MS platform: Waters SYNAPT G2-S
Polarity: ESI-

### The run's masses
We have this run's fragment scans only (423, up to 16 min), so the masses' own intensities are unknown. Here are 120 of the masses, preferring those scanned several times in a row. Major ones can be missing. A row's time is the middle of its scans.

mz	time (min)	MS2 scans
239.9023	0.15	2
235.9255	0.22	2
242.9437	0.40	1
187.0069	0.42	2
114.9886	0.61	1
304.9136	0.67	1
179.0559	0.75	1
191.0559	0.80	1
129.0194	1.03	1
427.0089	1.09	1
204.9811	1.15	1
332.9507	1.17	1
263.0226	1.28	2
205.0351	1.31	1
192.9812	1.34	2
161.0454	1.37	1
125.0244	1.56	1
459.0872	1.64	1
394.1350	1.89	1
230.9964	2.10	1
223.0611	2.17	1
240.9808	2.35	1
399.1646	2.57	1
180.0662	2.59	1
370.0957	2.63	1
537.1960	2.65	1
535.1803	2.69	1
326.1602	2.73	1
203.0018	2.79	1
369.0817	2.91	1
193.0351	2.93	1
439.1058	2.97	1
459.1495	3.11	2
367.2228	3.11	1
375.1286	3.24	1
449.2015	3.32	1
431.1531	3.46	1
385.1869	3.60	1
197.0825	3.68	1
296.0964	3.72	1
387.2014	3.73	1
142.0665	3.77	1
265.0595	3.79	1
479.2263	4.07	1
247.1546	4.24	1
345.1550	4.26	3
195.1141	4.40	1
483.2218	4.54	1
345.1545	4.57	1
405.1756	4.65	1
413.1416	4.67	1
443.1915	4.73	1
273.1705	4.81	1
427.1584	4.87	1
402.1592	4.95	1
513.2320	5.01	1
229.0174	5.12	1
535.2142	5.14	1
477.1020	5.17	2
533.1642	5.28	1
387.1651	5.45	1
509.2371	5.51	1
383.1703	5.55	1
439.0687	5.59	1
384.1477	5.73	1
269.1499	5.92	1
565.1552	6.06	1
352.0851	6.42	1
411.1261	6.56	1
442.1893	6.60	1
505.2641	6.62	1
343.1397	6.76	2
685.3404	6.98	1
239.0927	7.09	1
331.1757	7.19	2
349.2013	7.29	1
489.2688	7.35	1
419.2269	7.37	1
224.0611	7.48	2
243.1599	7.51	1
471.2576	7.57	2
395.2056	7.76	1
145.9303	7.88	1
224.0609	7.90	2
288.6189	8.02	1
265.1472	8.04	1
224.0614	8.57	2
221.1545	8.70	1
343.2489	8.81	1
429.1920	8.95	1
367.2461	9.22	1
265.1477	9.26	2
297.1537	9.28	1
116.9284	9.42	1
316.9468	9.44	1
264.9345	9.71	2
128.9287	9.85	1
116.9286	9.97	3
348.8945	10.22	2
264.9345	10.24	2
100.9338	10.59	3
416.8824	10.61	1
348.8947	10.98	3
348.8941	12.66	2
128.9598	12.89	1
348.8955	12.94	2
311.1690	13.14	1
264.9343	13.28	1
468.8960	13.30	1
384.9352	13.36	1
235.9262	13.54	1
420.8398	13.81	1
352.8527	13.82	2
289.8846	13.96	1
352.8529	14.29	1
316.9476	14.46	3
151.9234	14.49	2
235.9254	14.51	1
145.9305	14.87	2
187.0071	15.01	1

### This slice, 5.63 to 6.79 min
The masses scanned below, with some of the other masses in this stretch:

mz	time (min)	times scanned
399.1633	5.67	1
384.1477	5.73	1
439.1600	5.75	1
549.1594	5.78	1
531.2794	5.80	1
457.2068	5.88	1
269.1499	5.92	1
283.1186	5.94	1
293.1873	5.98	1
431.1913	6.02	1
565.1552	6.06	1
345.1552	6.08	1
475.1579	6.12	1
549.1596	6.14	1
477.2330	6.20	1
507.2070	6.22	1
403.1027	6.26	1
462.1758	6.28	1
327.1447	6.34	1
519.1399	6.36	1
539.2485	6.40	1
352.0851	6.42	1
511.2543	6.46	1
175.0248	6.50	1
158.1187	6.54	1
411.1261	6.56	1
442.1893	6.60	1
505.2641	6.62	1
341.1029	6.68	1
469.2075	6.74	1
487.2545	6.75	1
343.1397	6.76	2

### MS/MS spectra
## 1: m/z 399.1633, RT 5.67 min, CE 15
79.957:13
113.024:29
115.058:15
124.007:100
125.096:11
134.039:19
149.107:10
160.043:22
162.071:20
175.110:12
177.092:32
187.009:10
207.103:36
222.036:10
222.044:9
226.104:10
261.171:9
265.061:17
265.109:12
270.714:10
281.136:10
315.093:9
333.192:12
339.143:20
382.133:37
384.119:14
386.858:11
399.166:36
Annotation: Best ion formula, uncertain: C17H28NaO9-. This ion alone may not settle the call.

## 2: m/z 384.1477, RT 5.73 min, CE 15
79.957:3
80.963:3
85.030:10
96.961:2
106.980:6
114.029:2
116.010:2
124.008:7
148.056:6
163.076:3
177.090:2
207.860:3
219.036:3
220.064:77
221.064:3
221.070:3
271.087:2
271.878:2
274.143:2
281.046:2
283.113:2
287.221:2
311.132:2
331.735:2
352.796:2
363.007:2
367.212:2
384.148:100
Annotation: Candidate ion formulas, none certain: C18H26NO6S-, score 0.63. Top candidate: [M-H]- of C18H27NO6S. If C18H26NO6S-: assigned ions: 220.064 C8H14NO4S-, 163.076 C10H11O2-, 124.008 C2H6NO3S-, 106.980 C2H3O3S-, 85.030 C4H5O2-. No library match.

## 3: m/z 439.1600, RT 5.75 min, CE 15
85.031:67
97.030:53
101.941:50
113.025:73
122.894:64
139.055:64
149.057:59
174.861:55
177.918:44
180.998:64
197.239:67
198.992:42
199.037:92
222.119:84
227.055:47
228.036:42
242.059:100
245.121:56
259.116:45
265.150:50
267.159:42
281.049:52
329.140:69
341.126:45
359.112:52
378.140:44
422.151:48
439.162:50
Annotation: Composition C21H27O10-; not identified further. A better scan would help confirm this. Some main peaks are unassigned, so the spectrum may be mixed.

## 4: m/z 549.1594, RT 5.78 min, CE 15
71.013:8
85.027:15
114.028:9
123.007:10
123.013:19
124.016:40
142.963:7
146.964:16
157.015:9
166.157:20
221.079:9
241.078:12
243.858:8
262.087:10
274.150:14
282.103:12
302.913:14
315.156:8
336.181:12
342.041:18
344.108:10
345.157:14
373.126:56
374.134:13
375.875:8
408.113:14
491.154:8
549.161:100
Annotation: Best ion formula, uncertain: C26H29O13-. This ion alone may not settle the call.

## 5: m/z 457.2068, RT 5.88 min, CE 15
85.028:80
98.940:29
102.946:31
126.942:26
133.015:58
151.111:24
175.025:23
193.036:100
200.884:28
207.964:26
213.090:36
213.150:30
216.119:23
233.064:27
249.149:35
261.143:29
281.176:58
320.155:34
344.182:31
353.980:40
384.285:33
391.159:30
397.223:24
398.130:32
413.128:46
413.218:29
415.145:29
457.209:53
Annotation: Best ion formula, uncertain: C22H33O10-.

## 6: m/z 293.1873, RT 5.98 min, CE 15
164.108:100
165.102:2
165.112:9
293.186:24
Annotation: Candidate ion formulas, none certain: C16H25N2O3-, score 0.53. Top candidate: [M-H]- of C16H26N2O3. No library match.

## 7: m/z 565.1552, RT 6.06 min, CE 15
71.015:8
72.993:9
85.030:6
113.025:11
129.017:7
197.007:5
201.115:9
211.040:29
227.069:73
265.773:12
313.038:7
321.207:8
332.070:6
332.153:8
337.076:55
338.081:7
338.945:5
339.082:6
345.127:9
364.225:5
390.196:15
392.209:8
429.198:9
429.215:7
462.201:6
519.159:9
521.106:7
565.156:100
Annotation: Best ion formula, uncertain: C26H29O14-.

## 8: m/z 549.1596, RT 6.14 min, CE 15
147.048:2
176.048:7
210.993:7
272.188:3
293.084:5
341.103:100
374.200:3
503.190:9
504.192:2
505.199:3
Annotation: Best ion formula, uncertain: C26H29O13-. Estimated probability 0.54.
Fragment ions: m/z 341.103 C19H17O6-; m/z 293.084 C18H13O4-

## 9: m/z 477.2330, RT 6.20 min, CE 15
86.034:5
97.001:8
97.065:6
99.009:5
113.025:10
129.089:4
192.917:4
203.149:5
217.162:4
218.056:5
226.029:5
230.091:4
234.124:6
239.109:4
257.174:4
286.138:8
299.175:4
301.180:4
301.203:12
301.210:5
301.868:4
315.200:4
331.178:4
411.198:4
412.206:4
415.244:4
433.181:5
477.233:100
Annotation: Best ion formula, uncertain: C22H37O11-. This ion alone may not settle the call.

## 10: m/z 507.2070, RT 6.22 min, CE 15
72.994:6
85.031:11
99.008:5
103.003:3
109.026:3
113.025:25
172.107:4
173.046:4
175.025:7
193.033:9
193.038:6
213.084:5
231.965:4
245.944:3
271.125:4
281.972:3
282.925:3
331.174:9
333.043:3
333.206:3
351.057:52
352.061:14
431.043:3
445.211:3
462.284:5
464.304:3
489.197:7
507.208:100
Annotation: Best ion formula, uncertain: C22H35O13-. Estimated probability 0.80.
Fragment ions: m/z 507.208 C22H35O13- (precursor); m/z 489.197 C22H33O12-; m/z 445.211 C21H33O10-; m/z 351.057 C12H15O12-; m/z 333.206 C20H29O4-; m/z 331.174 C16H27O7-; m/z 175.025 C6H7O6-; m/z 173.046 C7H9O5-; m/z 113.025 C5H5O3-; m/z 103.003 C3H3O4-; m/z 99.008 C4H3O3-; m/z 85.031 C4H5O2-; m/z 72.994 C2HO3-

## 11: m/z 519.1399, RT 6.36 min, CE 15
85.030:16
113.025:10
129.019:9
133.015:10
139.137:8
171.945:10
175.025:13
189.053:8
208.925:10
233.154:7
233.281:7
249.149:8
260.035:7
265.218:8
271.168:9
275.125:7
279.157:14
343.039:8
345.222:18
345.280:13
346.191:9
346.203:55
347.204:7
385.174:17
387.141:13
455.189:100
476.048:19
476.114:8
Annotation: By mass alone: 113.025 C5H5O3-, 85.030 C4H5O2-. No confident formula. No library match.

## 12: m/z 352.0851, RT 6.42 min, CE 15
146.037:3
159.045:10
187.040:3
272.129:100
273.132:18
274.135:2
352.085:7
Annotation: Likely formula C16H19NO6S ([M-H]-, ion C16H18NO6S-). Estimated probability 0.95.
Fragment ions: m/z 352.085 C16H18NO6S- (precursor); m/z 272.129 C16H18NO3-; m/z 159.045 C10H7O2-

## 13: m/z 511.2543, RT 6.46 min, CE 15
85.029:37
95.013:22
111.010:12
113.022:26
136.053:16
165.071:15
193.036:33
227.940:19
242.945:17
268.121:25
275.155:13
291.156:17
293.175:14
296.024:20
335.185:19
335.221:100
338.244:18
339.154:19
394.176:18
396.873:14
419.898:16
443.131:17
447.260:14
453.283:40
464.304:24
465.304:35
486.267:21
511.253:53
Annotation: Best ion formula, uncertain: C26H39O10-.

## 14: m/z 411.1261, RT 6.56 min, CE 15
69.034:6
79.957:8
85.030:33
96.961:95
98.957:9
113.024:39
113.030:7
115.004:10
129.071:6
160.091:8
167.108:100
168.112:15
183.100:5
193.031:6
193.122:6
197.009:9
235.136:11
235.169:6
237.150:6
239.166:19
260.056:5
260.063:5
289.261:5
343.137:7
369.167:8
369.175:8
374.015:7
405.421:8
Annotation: Likely formula C16H24O8 ([M-H+HCOONa]-, ion C17H24NaO10-). This ion alone may not settle the call. Estimated probability 0.92.
Fragment ions: m/z 239.166 C14H23O3-; m/z 237.150 C14H21O3-; m/z 235.136 C14H19O3-; m/z 193.122 C10H18NaO2-; m/z 183.100 C8H16NaO3-; m/z 167.108 C10H15O2-; m/z 129.071 C10H9-; m/z 115.004 C4H3O4-; m/z 113.024 C5H5O3-; m/z 85.030 C4H5O2-; m/z 69.034 C4H5O-

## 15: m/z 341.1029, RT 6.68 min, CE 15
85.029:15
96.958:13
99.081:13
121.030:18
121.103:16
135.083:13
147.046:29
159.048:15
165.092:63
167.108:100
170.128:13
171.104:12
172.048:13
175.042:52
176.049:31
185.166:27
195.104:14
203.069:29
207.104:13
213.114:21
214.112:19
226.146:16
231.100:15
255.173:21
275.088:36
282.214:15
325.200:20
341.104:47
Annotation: Best ion formula, uncertain: C19H17O6-.

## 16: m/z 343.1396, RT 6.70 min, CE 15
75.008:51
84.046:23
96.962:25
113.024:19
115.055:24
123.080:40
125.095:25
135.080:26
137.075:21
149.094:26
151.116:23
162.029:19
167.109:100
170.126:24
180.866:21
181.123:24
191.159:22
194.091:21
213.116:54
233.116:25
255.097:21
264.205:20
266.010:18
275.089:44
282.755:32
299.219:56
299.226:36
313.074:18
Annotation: Best ion formula, uncertain: C16H23O8-.

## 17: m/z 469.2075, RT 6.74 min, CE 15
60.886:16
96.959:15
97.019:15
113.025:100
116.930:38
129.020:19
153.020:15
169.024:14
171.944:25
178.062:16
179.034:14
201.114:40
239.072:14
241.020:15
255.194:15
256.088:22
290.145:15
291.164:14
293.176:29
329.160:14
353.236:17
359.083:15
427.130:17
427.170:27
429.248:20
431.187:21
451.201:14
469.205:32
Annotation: Best ion formula, uncertain: C23H33O10-.

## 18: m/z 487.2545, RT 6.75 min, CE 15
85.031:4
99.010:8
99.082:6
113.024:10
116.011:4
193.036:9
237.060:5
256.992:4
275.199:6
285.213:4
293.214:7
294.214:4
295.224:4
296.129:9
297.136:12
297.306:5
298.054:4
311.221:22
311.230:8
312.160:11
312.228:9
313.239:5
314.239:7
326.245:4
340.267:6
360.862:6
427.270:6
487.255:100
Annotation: Neutral losses: C6H8O6 to 311.221. By mass alone: 113.024 C5H5O3-, 99.010 C4H3O3-. No confident formula. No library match.

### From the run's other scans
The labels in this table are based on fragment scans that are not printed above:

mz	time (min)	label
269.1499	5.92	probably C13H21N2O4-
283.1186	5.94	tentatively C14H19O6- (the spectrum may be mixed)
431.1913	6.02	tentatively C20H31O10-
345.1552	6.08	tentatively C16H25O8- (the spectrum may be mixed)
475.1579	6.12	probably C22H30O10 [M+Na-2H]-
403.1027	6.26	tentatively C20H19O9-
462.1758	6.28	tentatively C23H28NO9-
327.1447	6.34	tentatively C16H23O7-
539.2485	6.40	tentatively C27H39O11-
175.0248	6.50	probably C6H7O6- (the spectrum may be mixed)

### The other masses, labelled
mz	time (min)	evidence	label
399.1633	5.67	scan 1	tentatively C17H28NaO9-
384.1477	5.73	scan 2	not assigned
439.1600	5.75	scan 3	probably C21H27O10- (the spectrum may be mixed)
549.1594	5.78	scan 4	tentatively C26H29O13-
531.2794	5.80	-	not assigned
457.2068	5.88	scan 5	tentatively C22H33O10-
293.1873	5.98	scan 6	not assigned
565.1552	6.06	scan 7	tentatively C26H29O14-
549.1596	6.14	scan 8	tentatively C26H29O13-
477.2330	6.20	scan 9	tentatively C22H37O11-
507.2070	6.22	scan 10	tentatively C22H35O13-
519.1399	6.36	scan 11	not assigned
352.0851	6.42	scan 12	probably C16H19NO6S [M-H]-
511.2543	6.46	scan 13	tentatively C26H39O10-
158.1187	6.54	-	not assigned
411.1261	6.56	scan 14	probably C16H24O8 [M-H+HCOONa]-
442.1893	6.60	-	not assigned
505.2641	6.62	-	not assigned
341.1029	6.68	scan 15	tentatively C19H17O6-
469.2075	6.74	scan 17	tentatively C23H33O10-
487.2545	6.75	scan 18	not assigned
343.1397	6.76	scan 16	tentatively C16H23O8-